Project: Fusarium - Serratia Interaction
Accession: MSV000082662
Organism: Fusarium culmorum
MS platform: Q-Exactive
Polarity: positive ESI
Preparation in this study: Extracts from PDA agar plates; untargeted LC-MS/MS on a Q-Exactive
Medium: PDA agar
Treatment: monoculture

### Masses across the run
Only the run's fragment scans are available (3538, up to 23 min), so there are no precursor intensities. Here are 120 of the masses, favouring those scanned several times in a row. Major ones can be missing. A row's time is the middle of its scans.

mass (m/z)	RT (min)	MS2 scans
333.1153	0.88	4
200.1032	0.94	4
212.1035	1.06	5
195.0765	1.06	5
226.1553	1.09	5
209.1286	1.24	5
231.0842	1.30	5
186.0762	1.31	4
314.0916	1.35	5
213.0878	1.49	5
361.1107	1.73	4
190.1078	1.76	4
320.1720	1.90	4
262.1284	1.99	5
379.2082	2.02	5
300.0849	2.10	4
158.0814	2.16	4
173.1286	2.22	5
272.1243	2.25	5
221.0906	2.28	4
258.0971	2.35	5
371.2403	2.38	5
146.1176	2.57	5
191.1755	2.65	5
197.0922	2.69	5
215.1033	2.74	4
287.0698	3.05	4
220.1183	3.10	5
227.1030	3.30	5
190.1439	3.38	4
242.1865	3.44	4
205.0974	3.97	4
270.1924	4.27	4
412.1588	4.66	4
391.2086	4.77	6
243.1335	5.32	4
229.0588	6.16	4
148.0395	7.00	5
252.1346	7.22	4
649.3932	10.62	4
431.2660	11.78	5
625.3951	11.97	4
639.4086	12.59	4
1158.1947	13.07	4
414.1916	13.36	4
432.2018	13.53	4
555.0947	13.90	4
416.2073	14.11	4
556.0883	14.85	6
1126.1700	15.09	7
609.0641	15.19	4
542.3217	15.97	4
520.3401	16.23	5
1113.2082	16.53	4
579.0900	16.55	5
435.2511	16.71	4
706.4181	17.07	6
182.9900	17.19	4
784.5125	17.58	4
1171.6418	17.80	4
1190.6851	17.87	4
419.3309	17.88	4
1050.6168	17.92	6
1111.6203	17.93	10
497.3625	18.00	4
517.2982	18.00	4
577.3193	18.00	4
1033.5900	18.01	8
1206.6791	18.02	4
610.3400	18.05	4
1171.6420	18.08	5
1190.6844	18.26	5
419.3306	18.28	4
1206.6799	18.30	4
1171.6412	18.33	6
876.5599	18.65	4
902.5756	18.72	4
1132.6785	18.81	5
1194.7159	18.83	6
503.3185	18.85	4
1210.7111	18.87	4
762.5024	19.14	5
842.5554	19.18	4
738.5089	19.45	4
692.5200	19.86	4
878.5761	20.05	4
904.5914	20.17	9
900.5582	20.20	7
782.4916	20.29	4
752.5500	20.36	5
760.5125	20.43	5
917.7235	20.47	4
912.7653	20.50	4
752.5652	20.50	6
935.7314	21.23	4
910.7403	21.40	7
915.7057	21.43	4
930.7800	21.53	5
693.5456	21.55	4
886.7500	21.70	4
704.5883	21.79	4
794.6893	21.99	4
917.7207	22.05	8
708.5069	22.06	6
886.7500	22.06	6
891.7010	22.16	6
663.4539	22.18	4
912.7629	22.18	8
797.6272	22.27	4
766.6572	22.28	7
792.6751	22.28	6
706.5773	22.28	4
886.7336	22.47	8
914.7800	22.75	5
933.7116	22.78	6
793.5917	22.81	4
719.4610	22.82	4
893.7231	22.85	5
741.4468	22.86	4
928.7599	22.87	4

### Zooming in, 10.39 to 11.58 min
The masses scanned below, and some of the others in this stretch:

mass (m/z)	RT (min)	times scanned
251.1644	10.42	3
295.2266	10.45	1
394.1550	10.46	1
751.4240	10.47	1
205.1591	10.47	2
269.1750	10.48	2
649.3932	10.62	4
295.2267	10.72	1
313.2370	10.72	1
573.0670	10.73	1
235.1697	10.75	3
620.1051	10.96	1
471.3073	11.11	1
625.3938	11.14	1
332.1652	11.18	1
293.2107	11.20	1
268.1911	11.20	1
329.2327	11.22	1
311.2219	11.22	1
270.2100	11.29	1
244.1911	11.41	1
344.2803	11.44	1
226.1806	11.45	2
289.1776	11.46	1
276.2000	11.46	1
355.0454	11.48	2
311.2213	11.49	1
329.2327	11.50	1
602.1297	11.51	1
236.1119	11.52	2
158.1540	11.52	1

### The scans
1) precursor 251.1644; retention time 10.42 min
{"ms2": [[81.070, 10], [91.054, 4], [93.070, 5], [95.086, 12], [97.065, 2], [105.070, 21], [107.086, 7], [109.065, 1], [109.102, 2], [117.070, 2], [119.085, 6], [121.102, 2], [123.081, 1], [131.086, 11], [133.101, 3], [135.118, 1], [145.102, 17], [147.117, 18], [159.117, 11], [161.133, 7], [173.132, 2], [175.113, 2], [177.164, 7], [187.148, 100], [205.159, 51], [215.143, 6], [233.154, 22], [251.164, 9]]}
Likely formula C15H22O3 ([M+H]+, ion C15H23O3+).
Annotated peaks:
- m/z 81.070 C6H9+
- m/z 91.054 C7H7+
- m/z 93.070 C7H9+
- m/z 95.086 C7H11+
- m/z 105.070 C8H9+
- m/z 107.086 C8H11+
- m/z 119.085 C9H11+
- m/z 131.086 C10H11+
- m/z 145.102 C11H13+
- m/z 147.117 C11H15+
- m/z 159.117 C12H15+ loss of C3H8O3
- m/z 161.133 C12H17+ loss of C3H6O3
- m/z 177.164 C13H21+ loss of C2H2O3
- m/z 187.148 C14H19+ loss of CH2O2 + H2O
- m/z 205.159 C14H21O+ loss of CH2O2
- m/z 215.143 C15H19O+ loss of 2 H2O
- m/z 233.154 C15H21O2+ loss of H2O
- m/z 251.164 C15H23O3+ (precursor)

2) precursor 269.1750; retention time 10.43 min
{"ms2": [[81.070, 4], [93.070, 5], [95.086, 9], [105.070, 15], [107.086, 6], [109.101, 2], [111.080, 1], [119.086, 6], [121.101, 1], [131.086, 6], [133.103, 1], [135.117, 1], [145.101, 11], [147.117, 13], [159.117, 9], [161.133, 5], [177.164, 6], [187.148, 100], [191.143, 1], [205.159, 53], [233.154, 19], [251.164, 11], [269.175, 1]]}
Likely formula C15H24O4 ([M+H]+, ion C15H25O4+).
Annotated peaks:
- m/z 81.070 C6H9+
- m/z 93.070 C7H9+
- m/z 95.086 C7H11+
- m/z 105.070 C8H9+
- m/z 107.086 C8H11+
- m/z 119.086 C9H11+
- m/z 131.086 C10H11+
- m/z 145.101 C11H13+
- m/z 147.117 C11H15+
- m/z 159.117 C12H15+
- m/z 161.133 C12H17+
- m/z 177.164 C13H21+ loss of C2H4O4
- m/z 187.148 C14H19+
- m/z 205.159 C14H21O+ loss of CH2O2 + H2O
- m/z 233.154 C15H21O2+ loss of 2 H2O
- m/z 251.164 C15H23O3+ loss of H2O
- m/z 269.175 C15H25O4+ (precursor)

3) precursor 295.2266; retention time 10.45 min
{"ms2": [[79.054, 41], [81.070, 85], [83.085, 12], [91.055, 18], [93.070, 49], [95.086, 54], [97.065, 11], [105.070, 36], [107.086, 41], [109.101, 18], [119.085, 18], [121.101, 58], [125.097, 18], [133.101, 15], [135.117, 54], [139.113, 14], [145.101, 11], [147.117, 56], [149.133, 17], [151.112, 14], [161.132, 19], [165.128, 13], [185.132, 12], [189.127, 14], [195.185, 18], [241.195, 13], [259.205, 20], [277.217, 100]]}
Composition C18H31O3+; not identified further.
Annotated peaks:
- m/z 79.054 C6H7+
- m/z 81.070 C6H9+
- m/z 83.085 C6H11+
- m/z 91.055 C7H7+
- m/z 93.070 C7H9+
- m/z 95.086 C7H11+
- m/z 97.065 C6H9O+
- m/z 105.070 C8H9+
- m/z 107.086 C8H11+
- m/z 109.101 C8H13+
- m/z 119.085 C9H11+
- m/z 121.101 C9H13+
- m/z 125.097 C8H13O+
- m/z 133.101 C10H13+
- m/z 135.117 C10H15+
- m/z 139.113 C9H15O+
- m/z 145.101 C11H13+
- m/z 147.117 C11H15+
- m/z 149.133 C11H17+
- m/z 151.112 C10H15O+
- m/z 161.132 C12H17+
- m/z 165.128 C11H17O+
- m/z 241.195 C18H25+ loss of 3 H2O
- m/z 259.205 C18H27O+ loss of 2 H2O
- m/z 277.217 C18H29O2+ loss of H2O

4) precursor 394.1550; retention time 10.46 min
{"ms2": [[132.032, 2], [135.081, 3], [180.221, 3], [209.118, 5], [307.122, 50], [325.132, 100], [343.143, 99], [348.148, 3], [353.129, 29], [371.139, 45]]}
Candidate ion formulas, none certain: C25H20N3O2+, score 0.76. Top candidate: [M+H]+ of C25H19N3O2. Under C25H20N3O2+: assigned ions: 353.129 C23H17N2O2+, 325.132 C22H17N2O+, 307.122 C22H15N2+. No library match.

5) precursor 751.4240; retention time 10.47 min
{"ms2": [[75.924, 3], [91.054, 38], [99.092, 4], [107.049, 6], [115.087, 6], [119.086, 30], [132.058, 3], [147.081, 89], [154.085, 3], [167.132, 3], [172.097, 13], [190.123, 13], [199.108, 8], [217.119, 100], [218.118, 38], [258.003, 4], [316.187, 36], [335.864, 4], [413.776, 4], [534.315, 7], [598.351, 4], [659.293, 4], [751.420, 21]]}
Fragments with one fitting formula: 119.086 C9H11+, 115.087 C5H11N2O+, 91.054 C7H7+. Often a marker: 91.054 (benzyl or tropylium); isomers are possible. No formula scored well. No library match.

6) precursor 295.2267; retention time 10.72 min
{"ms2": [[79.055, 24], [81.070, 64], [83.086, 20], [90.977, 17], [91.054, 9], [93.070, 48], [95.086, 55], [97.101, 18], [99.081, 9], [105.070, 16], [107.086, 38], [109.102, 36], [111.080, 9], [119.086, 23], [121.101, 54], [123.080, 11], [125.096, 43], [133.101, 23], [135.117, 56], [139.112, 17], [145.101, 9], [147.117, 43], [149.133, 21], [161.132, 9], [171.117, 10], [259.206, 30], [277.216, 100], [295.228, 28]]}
Composition C18H31O3+; not identified further.
Annotated peaks:
- m/z 79.055 C6H7+
- m/z 81.070 C6H9+
- m/z 83.086 C6H11+
- m/z 91.054 C7H7+
- m/z 93.070 C7H9+
- m/z 95.086 C7H11+
- m/z 97.101 C7H13+
- m/z 99.081 C6H11O+
- m/z 105.070 C8H9+
- m/z 107.086 C8H11+
- m/z 109.102 C8H13+
- m/z 111.080 C7H11O+
- m/z 119.086 C9H11+
- m/z 121.101 C9H13+
- m/z 123.080 C8H11O+
- m/z 125.096 C8H13O+
- m/z 133.101 C10H13+
- m/z 135.117 C10H15+
- m/z 139.112 C9H15O+
- m/z 145.101 C11H13+
- m/z 147.117 C11H15+
- m/z 149.133 C11H17+
- m/z 161.132 C12H17+
- m/z 259.206 C18H27O+ loss of 2 H2O
- m/z 277.216 C18H29O2+ loss of H2O
- m/z 295.228 C18H31O3+ (precursor)

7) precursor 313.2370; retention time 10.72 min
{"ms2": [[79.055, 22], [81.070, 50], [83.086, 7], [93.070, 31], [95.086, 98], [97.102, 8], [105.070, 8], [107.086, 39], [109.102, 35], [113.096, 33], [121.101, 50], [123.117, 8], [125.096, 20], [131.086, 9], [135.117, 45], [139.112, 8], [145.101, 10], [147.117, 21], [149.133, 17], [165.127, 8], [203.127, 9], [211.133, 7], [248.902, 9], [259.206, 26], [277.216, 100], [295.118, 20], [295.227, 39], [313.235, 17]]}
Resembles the [M+H-H2O]+ spectrum of FA 18:2;O3 (m/z 311.2217); the precursor differs by +H2. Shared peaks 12, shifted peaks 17. That gives C18H33O4+. The scaffold is a hypothesis.
Annotated peaks:
- m/z 79.055 C6H7+
- m/z 81.070 C6H9+
- m/z 83.086 C6H11+
- m/z 93.070 C7H9+
- m/z 95.086 C7H11+
- m/z 97.102 C7H13+
- m/z 105.070 C8H9+
- m/z 107.086 C8H11+
- m/z 109.102 C8H13+
- m/z 113.096 C7H13O+
- m/z 121.101 C9H13+
- m/z 123.117 C9H15+
- m/z 125.096 C8H13O+
- m/z 131.086 C10H11+
- m/z 135.117 C10H15+
- m/z 139.112 C9H15O+
- m/z 145.101 C11H13+
- m/z 147.117 C11H15+
- m/z 149.133 C11H17+
- m/z 165.127 C11H17O+
- m/z 259.206 C18H27O+ loss of 3 H2O
- m/z 277.216 C18H29O2+ loss of 2 H2O
- m/z 295.227 C18H31O3+ loss of H2O
- m/z 313.235 C18H33O4+ (precursor)

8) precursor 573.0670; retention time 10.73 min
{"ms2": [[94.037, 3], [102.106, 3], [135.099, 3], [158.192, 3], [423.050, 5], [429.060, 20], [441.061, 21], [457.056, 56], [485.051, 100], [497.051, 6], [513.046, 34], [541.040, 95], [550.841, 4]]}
Composition C29H17O13+; not identified further.
Annotated peaks:
- m/z 429.060 C24H13O8+
- m/z 441.061 C25H13O8+
- m/z 457.056 C25H13O9+

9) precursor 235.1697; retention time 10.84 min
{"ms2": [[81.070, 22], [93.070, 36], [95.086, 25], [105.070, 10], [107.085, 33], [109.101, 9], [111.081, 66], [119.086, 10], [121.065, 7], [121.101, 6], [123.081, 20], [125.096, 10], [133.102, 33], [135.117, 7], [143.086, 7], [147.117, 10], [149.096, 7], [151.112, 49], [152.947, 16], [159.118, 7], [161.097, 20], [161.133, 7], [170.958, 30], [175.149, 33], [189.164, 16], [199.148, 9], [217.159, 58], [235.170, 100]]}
Composition C15H23O2+; not identified further.
Annotated peaks:
- m/z 81.070 C6H9+
- m/z 93.070 C7H9+
- m/z 95.086 C7H11+
- m/z 105.070 C8H9+
- m/z 107.085 C8H11+
- m/z 109.101 C8H13+
- m/z 111.081 C7H11O+
- m/z 119.086 C9H11+
- m/z 121.065 C8H9O+
- m/z 121.101 C9H13+
- m/z 123.081 C8H11O+
- m/z 125.096 C8H13O+
- m/z 133.102 C10H13+
- m/z 135.117 C10H15+
- m/z 147.117 C11H15+ loss of C4H8O2
- m/z 149.096 C10H13O+ loss of C5H10O
- m/z 151.112 C10H15O+ loss of C5H8O
- m/z 161.097 C11H13O+ loss of C4H10O
- m/z 161.133 C12H17+ loss of C3H6O2
- m/z 175.149 C13H19+ loss of C2H4O2
- m/z 189.164 C14H21+ loss of CH2O2
- m/z 199.148 C15H19+ loss of 2 H2O
- m/z 217.159 C15H21O+ loss of H2O
- m/z 235.170 C15H23O2+ (precursor)

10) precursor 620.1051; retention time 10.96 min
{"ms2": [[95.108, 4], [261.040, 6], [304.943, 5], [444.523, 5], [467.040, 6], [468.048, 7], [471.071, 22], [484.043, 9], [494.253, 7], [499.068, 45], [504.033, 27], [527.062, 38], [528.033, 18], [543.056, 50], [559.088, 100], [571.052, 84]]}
Candidate ion formulas, none certain: C30H22NO14+, score 0.72. Top candidate: [M+NH4]+ of C30H18O14. Under C30H22NO14+: assigned product ions: 571.052 C29H15O13+, 559.088 C29H19O12+, 543.056 C28H15O12+, 527.062 C28H15O11+, 499.068 C27H15O10+, 471.071 C26H15O9+, 261.040 C13H9O6+. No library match.

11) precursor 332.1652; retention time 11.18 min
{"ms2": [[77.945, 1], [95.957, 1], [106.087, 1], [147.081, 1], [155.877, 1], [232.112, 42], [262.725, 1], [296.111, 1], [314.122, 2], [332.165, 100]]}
Likely formula C22H21NO2 ([M+H]+, ion C22H22NO2+).
Annotated peaks:
- m/z 232.112 C17H14N+
- m/z 332.165 C22H22NO2+ (precursor)

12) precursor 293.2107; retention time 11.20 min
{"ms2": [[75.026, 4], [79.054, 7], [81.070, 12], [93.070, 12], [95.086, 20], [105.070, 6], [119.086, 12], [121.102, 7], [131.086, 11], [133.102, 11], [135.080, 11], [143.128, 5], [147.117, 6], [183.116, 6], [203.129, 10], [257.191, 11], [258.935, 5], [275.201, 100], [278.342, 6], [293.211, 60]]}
Composition C18H29O3+; not identified further.
Annotated peaks:
- m/z 79.054 C6H7+
- m/z 81.070 C6H9+
- m/z 93.070 C7H9+
- m/z 95.086 C7H11+
- m/z 105.070 C8H9+
- m/z 119.086 C9H11+
- m/z 121.102 C9H13+
- m/z 131.086 C10H11+
- m/z 133.102 C10H13+
- m/z 135.080 C9H11O+
- m/z 147.117 C11H15+
- m/z 257.191 C18H25O+ loss of 2 H2O
- m/z 275.201 C18H27O2+ loss of H2O
- m/z 293.211 C18H29O3+ (precursor)

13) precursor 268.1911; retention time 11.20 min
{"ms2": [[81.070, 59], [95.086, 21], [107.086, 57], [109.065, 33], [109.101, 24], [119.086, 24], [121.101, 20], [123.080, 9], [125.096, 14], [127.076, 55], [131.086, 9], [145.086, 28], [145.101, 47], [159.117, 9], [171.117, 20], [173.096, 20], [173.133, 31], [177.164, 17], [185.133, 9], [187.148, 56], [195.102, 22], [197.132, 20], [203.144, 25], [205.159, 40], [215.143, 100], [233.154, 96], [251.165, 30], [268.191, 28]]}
Likely formula C15H22O3 ([M+NH4]+, ion C15H26NO3+).
Annotated peaks:
- m/z 81.070 C6H9+
- m/z 95.086 C7H11+
- m/z 107.086 C8H11+
- m/z 109.065 C7H9O+
- m/z 109.101 C8H13+
- m/z 119.086 C9H11+
- m/z 121.101 C9H13+
- m/z 123.080 C8H11O+
- m/z 125.096 C8H13O+
- m/z 127.076 C7H11O2+
- m/z 131.086 C10H11+
- m/z 145.086 C7H13O3+
- m/z 145.101 C11H13+
- m/z 159.117 C12H15+
- m/z 171.117 C13H15+
- m/z 173.096 C12H13O+
- m/z 173.133 C13H17+
- m/z 177.164 C13H21+ loss of C2H5NO3
- m/z 185.133 C14H17+
- m/z 187.148 C14H19+
- m/z 195.102 C11H15O3+ loss of C4H11N
- m/z 197.132 C15H17+
- m/z 203.144 C14H19O+
- m/z 205.159 C14H21O+ loss of CH5NO2
- m/z 215.143 C15H19O+ loss of 2 H2O + NH3
- m/z 233.154 C15H21O2+ loss of H2O + NH3
- m/z 251.165 C15H23O3+ loss of NH3
- m/z 268.191 C15H26NO3+ (precursor)

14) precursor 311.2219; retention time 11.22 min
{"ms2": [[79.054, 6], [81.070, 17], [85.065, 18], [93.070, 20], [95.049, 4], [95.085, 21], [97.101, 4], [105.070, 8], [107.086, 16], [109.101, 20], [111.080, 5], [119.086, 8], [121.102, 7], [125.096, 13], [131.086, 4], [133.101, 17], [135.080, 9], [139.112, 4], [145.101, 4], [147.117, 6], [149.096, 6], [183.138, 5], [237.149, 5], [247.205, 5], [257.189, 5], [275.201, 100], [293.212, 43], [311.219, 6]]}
Composition C18H31O4+; not identified further.
Annotated peaks:
- m/z 79.054 C6H7+
- m/z 81.070 C6H9+
- m/z 85.065 C5H9O+
- m/z 93.070 C7H9+
- m/z 95.049 C6H7O+
- m/z 95.085 C7H11+
- m/z 97.101 C7H13+
- m/z 105.070 C8H9+
- m/z 107.086 C8H11+
- m/z 109.101 C8H13+
- m/z 111.080 C7H11O+
- m/z 119.086 C9H11+
- m/z 121.102 C9H13+
- m/z 125.096 C8H13O+
- m/z 131.086 C10H11+
- m/z 133.101 C10H13+
- m/z 135.080 C9H11O+
- m/z 139.112 C9H15O+
- m/z 145.101 C11H13+
- m/z 147.117 C11H15+
- m/z 149.096 C10H13O+
- m/z 183.138 C11H19O2+
- m/z 237.149 C14H21O3+ loss of C4H10O
- m/z 247.205 C17H27O+ loss of CH2O2 + H2O
- m/z 257.189 C18H25O+ loss of 3 H2O
- m/z 275.201 C18H27O2+ loss of 2 H2O
- m/z 293.212 C18H29O3+ loss of H2O
- m/z 311.219 C18H31O4+ (precursor)

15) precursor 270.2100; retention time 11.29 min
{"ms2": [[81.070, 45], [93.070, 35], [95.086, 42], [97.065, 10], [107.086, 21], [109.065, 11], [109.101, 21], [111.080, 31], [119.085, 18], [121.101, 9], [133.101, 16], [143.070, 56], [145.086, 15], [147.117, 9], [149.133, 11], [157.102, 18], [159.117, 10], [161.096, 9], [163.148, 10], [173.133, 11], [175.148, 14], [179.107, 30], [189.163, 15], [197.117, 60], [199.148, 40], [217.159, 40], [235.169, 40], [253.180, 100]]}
No formula scored well. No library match.

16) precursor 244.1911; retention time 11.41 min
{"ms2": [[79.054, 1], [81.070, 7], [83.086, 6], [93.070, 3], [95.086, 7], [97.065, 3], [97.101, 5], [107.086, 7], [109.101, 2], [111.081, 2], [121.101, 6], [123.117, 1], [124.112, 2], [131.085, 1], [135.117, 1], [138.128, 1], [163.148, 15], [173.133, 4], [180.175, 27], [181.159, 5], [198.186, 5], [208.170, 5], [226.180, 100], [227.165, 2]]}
Likely formula C13H25NO3 ([M+H]+, ion C13H26NO3+). Likely class: Fatty Acyls.
Annotated peaks:
- m/z 81.070 C6H9+
- m/z 83.086 C6H11+
- m/z 95.086 C7H11+
- m/z 97.101 C7H13+
- m/z 107.086 C8H11+
- m/z 121.101 C9H13+
- m/z 163.148 C12H19+
- m/z 173.133 C13H17+
- m/z 180.175 C12H22N+ loss of CH2O2 + H2O
- m/z 181.159 C12H21O+ loss of CH5NO2
- m/z 198.186 C12H24NO+ loss of CH2O2
- m/z 208.170 C13H22NO+ loss of 2 H2O
- m/z 226.180 C13H24NO2+ loss of H2O
Structure candidates for C13H25NO3 [M+H]+, most likely first:
- 21% 13-amino-13-oxotridecanoic acid, NC(=O)CCCCCCCCCCCC(=O)O (in silico)
- 79% something else

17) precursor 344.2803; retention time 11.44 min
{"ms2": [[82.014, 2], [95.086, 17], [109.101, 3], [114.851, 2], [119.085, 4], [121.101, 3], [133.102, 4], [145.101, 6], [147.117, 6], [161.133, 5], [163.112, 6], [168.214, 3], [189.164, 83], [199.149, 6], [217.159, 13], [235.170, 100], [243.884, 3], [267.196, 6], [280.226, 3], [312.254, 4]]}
Tentative composition C19H38NO4+. Much of the strong signal is not assigned to this ion.

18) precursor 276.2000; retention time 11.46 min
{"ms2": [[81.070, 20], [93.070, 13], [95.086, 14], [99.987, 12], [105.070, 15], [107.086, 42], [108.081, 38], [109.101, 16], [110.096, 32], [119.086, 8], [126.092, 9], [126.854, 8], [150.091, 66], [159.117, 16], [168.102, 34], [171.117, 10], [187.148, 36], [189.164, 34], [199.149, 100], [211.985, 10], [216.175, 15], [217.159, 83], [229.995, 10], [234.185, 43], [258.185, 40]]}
No formula scored well. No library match.

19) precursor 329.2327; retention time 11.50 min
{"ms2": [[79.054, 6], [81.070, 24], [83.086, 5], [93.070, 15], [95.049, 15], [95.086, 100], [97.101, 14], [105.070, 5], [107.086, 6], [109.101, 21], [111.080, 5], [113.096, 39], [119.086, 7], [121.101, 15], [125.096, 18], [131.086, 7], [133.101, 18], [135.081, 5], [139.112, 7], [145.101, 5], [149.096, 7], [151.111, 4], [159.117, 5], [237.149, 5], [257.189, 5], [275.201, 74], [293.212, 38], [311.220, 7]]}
Composition C18H33O5+; not identified further.
Annotated peaks:
- m/z 79.054 C6H7+
- m/z 81.070 C6H9+
- m/z 83.086 C6H11+
- m/z 93.070 C7H9+
- m/z 95.049 C6H7O+
- m/z 95.086 C7H11+
- m/z 97.101 C7H13+
- m/z 105.070 C8H9+
- m/z 107.086 C8H11+
- m/z 109.101 C8H13+
- m/z 111.080 C7H11O+
- m/z 113.096 C7H13O+
- m/z 119.086 C9H11+
- m/z 121.101 C9H13+
- m/z 125.096 C8H13O+
- m/z 131.086 C10H11+
- m/z 133.101 C10H13+
- m/z 135.081 C9H11O+
- m/z 139.112 C9H15O+
- m/z 145.101 C11H13+
- m/z 149.096 C10H13O+
- m/z 159.117 C12H15+
- m/z 257.189 C18H25O+
- m/z 275.201 C18H27O2+ loss of 3 H2O
- m/z 293.212 C18H29O3+ loss of 2 H2O
- m/z 311.220 C18H31O4+ loss of H2O

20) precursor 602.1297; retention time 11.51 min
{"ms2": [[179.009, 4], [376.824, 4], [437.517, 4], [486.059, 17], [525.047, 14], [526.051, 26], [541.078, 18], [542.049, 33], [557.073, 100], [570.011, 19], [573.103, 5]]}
Mass differences fit C2H7N to 557.073. Candidate ion formulas, none certain: C31H24NO12+, score 0.57. Under C31H24NO12+: peaks explained: 573.103 C30H21O12+, 557.073 C29H17O12+, 541.078 C29H17O11+. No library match.

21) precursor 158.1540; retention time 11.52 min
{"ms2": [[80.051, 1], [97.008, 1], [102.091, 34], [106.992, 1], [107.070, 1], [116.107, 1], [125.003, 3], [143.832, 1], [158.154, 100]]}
Likely formula C9H19NO ([M+H]+, ion C9H20NO+).
Annotated peaks:
- m/z 102.091 C5H12NO+ loss of C4H8
- m/z 158.154 C9H20NO+ (precursor)

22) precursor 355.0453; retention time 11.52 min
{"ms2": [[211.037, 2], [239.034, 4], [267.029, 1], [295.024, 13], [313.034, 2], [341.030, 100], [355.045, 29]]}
Likely formula C18H10O8 ([M+H]+, ion C18H11O8+).
Annotated peaks:
- m/z 341.030 C17H9O8+ loss of CH2
- m/z 355.045 C18H11O8+ (precursor)

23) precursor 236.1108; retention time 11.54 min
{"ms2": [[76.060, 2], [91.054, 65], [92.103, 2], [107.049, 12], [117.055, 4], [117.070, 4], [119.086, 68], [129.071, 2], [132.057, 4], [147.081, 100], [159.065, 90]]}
Fragments with one fitting formula: 119.086 C9H11+, 107.049 C7H7O+, 91.054 C7H7+. Often a marker: 91.054 (benzyl or tropylium); isomers are possible. No formula scored well. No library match.

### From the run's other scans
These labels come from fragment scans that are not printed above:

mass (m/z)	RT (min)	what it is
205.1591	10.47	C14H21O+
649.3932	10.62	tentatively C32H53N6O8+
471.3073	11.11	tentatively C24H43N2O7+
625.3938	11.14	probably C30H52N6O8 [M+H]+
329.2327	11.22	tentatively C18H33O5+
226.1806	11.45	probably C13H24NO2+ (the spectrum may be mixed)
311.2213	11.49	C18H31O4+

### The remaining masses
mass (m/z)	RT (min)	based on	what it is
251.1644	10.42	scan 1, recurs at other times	probably C15H22O3 [M+H]+ (perhaps background, or a peak's tail)
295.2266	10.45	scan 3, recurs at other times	C18H31O3+ (perhaps background, or a peak's tail)
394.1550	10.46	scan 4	unknown
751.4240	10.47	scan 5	unknown
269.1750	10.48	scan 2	probably C15H24O4 [M+H]+
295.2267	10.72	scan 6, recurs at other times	C18H31O3+ (perhaps background, or a peak's tail)
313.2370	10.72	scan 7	C18H33O4+
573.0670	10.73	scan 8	C29H17O13+
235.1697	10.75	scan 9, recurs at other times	C15H23O2+ (perhaps background, or a peak's tail)
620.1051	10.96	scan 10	unknown
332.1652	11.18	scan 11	probably C22H21NO2 [M+H]+
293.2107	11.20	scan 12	C18H29O3+
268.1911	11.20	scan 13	probably C15H22O3 [M+NH4]+
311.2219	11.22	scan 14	C18H31O4+
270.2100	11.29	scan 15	unknown
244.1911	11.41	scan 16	probably C13H25NO3 [M+H]+
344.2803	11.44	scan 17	tentatively C19H38NO4+ (the spectrum may be mixed)
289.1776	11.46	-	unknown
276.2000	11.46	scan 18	unknown
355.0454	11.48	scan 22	probably C18H10O8 [M+H]+
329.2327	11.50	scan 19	C18H33O5+
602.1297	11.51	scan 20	unknown
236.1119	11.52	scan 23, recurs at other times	unknown (perhaps background, or a peak's tail)
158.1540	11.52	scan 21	probably C9H19NO [M+H]+